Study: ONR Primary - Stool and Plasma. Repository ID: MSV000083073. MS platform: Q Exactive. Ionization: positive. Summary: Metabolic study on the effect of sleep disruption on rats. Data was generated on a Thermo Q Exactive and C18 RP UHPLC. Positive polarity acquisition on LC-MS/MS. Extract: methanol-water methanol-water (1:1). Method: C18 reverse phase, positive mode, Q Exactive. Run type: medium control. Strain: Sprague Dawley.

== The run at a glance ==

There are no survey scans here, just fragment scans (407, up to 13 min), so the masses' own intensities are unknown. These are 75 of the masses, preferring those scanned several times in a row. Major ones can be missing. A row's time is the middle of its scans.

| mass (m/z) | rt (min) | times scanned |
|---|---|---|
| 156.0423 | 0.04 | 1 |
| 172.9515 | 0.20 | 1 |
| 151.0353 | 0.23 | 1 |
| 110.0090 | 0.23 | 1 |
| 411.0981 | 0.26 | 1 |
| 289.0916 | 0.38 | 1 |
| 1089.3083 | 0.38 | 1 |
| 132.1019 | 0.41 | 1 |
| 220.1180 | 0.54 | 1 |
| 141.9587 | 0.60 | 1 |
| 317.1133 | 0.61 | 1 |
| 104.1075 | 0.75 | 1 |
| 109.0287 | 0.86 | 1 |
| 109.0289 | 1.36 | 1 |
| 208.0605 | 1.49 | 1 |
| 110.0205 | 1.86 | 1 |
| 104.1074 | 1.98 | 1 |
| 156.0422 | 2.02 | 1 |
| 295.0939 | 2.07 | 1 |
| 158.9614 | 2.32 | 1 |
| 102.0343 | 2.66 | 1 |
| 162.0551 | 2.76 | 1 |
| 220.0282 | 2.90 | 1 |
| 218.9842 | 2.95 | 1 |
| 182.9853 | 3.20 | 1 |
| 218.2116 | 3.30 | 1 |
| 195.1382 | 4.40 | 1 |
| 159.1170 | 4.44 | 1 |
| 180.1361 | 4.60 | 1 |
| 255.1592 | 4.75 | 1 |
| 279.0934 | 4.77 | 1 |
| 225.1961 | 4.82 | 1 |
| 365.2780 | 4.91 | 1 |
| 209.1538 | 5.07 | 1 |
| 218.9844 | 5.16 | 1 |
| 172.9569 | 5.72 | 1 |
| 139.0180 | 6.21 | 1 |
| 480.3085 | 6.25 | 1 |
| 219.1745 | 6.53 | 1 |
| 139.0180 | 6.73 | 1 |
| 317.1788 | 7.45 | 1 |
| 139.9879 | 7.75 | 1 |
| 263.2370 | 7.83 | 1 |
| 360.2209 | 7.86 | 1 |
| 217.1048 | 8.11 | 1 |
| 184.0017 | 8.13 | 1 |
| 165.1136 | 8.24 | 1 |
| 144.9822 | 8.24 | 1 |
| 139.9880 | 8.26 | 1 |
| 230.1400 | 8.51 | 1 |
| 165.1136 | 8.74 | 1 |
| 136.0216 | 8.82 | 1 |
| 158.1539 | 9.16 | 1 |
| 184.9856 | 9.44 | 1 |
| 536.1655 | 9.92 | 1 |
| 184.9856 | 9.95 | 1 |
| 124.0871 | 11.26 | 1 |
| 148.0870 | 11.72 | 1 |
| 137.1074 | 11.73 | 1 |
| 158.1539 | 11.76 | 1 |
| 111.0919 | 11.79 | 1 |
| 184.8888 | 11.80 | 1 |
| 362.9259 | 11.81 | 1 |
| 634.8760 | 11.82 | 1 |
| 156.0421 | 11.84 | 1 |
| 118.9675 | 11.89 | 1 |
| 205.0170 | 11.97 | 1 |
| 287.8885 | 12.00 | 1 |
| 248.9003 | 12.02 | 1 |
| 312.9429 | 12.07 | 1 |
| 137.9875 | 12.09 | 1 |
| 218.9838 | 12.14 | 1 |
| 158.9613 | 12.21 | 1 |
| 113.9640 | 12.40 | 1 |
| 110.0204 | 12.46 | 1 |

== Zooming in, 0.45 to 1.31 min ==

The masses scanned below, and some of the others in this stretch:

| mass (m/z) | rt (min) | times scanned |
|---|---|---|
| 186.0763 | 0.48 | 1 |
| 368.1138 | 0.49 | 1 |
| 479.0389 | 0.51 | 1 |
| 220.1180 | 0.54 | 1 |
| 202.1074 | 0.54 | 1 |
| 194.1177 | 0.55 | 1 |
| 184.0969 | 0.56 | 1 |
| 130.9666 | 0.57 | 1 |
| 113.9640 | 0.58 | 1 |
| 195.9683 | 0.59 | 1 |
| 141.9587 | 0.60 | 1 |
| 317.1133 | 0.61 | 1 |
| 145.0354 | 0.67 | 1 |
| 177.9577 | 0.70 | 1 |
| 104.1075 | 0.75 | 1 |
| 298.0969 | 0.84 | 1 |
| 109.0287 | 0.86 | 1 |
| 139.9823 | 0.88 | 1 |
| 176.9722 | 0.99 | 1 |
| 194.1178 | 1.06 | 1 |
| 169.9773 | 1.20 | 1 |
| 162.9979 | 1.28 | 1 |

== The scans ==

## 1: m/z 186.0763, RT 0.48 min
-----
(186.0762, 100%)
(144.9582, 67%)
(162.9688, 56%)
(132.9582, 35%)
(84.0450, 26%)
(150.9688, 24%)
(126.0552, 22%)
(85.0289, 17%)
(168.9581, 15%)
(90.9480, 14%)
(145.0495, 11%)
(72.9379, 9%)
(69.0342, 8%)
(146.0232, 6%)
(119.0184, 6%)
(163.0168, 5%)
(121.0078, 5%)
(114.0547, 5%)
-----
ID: Ion formula C8H12NO4+; adduct and structure open. This scan alone may not settle the call. Much of the strong signal is not assigned to this ion.

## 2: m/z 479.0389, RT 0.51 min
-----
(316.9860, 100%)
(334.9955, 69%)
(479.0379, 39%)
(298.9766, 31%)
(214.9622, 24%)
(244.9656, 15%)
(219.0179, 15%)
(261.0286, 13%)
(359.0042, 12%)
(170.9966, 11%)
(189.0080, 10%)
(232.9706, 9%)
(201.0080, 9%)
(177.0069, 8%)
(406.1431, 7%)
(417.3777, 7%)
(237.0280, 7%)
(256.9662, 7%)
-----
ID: Mass differences fit C6H10O5 to 316.9860, C6H12O6 to 298.9766. No confident formula. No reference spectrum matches.

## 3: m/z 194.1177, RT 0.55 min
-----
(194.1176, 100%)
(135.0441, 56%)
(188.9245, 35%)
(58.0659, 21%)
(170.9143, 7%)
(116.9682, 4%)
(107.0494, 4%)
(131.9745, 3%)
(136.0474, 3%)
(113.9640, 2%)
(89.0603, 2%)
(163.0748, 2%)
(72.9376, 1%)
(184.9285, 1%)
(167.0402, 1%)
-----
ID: [M]+ of C11H16NO2; a weak lead is (4-carboxyphenyl)methyl-trimethylazanium, C[N+](C)(C)Cc1ccc(C(=O)O)cc1 or something close to it.
Structure candidates for C11H16NO2 [M]+, most likely first:
- 39% (4-carboxyphenyl)methyl-trimethylazanium, C[N+](C)(C)Cc1ccc(C(=O)O)cc1
- 3% (3-carboxyphenyl)methyl-trimethylazanium, C[N+](C)(C)Cc1cccc(C(=O)O)c1
- 58% other
Peak assignments:
- 194.1176 precursor
- 135.0441 C8H7O2+ loss of C3H9N
- 107.0494 C7H7O+ loss of C4H9NO
- 58.0659 C3H8N+ loss of C8H8O2

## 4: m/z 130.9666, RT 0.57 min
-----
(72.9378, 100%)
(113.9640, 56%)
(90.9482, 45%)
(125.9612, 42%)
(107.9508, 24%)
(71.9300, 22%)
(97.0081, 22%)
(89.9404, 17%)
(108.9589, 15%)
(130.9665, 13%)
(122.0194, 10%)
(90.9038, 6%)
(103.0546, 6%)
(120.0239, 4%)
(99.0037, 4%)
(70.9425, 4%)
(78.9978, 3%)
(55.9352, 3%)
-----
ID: Likely inorganic or metal-containing ion.

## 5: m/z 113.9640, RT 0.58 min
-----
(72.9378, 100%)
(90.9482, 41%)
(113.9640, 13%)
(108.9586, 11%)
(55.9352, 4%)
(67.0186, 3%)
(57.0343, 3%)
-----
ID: Probably not a sample metabolite as such: iron adduct ion, FeC2H4NO+.

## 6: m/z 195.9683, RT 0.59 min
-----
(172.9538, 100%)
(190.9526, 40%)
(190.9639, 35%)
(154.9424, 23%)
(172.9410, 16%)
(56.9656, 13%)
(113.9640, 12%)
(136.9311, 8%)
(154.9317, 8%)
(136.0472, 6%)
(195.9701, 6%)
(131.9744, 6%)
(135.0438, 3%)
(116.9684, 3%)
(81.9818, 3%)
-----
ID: Likely inorganic or metal-containing ion.

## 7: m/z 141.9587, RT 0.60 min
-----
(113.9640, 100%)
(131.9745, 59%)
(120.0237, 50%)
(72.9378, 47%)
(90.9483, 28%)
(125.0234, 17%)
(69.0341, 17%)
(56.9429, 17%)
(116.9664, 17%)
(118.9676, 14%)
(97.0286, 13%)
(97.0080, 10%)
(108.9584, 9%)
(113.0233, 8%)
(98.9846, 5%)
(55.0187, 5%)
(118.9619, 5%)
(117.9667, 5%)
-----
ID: Likely inorganic or metal-containing ion.

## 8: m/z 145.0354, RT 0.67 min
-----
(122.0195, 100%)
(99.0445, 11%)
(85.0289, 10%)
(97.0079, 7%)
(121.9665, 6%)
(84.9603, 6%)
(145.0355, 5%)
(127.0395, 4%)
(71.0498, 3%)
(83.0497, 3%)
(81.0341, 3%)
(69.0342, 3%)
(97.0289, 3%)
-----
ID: No confident formula. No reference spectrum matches.

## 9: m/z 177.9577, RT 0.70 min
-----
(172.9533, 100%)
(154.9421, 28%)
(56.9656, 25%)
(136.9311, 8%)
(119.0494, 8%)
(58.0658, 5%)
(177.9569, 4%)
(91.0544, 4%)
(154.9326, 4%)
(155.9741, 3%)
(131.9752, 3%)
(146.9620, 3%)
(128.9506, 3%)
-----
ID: Likely inorganic or metal-containing ion.

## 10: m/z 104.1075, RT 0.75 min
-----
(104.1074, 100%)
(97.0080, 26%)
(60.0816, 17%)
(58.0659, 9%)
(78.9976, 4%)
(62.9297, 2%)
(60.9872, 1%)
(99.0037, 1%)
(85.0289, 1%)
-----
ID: Ion formula C5H14NO+; adduct and structure open.

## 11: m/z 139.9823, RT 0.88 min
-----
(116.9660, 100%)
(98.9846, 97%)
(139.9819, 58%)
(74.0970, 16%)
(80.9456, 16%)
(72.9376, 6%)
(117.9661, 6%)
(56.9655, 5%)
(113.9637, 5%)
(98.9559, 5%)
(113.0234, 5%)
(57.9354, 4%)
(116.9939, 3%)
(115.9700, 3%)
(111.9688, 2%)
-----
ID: Likely inorganic or metal-containing ion.

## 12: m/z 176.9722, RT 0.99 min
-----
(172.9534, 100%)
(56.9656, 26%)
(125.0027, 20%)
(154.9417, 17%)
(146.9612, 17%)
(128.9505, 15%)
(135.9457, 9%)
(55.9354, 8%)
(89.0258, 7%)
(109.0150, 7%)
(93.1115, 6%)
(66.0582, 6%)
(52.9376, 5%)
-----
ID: Likely inorganic or metal-containing ion.

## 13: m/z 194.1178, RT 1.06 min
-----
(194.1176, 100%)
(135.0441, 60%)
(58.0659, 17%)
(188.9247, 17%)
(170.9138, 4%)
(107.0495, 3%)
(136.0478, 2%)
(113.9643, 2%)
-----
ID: [M]+ of C11H16NO2; a weak lead is (4-carboxyphenyl)methyl-trimethylazanium, C[N+](C)(C)Cc1ccc(C(=O)O)cc1 or something close to it.
Structure candidates for C11H16NO2 [M]+, most likely first:
- 39% (4-carboxyphenyl)methyl-trimethylazanium, C[N+](C)(C)Cc1ccc(C(=O)O)cc1
- 3% (3-carboxyphenyl)methyl-trimethylazanium, C[N+](C)(C)Cc1cccc(C(=O)O)c1
- 58% other
Peak assignments:
- 194.1176 precursor
- 135.0441 C8H7O2+ loss of C3H9N
- 107.0495 C7H7O+ loss of C4H9NO
- 58.0659 C3H8N+ loss of C8H8O2

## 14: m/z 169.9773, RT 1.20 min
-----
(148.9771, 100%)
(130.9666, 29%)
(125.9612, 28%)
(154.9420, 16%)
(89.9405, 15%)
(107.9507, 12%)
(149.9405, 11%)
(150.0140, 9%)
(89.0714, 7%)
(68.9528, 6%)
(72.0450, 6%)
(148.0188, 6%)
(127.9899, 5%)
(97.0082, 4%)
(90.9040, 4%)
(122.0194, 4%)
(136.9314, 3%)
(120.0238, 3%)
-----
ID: Likely inorganic or metal-containing ion.

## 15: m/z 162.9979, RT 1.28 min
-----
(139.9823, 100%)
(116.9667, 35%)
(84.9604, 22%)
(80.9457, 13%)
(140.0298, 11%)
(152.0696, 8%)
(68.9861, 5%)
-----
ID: Likely inorganic or metal-containing ion.

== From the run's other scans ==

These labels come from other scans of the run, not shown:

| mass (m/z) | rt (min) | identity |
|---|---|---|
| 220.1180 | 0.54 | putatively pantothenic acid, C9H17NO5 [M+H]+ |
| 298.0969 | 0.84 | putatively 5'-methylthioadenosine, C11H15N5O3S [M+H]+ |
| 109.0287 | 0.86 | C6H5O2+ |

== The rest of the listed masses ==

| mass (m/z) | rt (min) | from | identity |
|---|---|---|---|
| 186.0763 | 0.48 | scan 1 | probably C8H12NO4+ (the spectrum may be mixed) |
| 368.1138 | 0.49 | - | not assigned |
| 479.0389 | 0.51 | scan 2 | not assigned |
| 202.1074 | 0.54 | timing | probably [M+H-H2O]+ of the molecule that gives 220.1180 (putatively pantothenic acid) |
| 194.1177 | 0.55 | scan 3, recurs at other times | tentatively (4-carboxyphenyl)methyl-trimethylazanium or an isomer, C11H16NO2 [M]+, usually a lab contaminant (perhaps background, or a peak's tail) |
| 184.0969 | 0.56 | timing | probably [M+H-2H2O]+ of the molecule that gives 220.1180 (putatively pantothenic acid) |
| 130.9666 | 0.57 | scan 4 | probably an inorganic or metal-containing ion |
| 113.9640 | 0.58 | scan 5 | probably an iron adduct ion |
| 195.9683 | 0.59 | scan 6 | probably an inorganic or metal-containing ion |
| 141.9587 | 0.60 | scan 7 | probably an inorganic or metal-containing ion |
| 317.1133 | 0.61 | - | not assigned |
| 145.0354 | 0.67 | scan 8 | not assigned |
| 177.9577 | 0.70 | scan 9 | probably an inorganic or metal-containing ion |
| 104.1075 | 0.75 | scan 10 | probably C5H14NO+ |
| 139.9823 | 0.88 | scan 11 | probably an inorganic or metal-containing ion |
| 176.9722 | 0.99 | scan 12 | probably an inorganic or metal-containing ion |
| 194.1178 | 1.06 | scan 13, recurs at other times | tentatively (4-carboxyphenyl)methyl-trimethylazanium or an isomer, C11H16NO2 [M]+, usually a lab contaminant (perhaps background, or a peak's tail) |
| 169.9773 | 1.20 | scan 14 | probably an inorganic or metal-containing ion |
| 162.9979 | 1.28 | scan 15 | probably an inorganic or metal-containing ion |

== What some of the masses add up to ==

- At 0.54 min, 3 masses probably come from one molecule, putatively pantothenic acid (C9H17NO5): 220.1180 [M+H]+, 202.1074 [M+H-H2O]+ and 184.0969 [M+H-2H2O]+.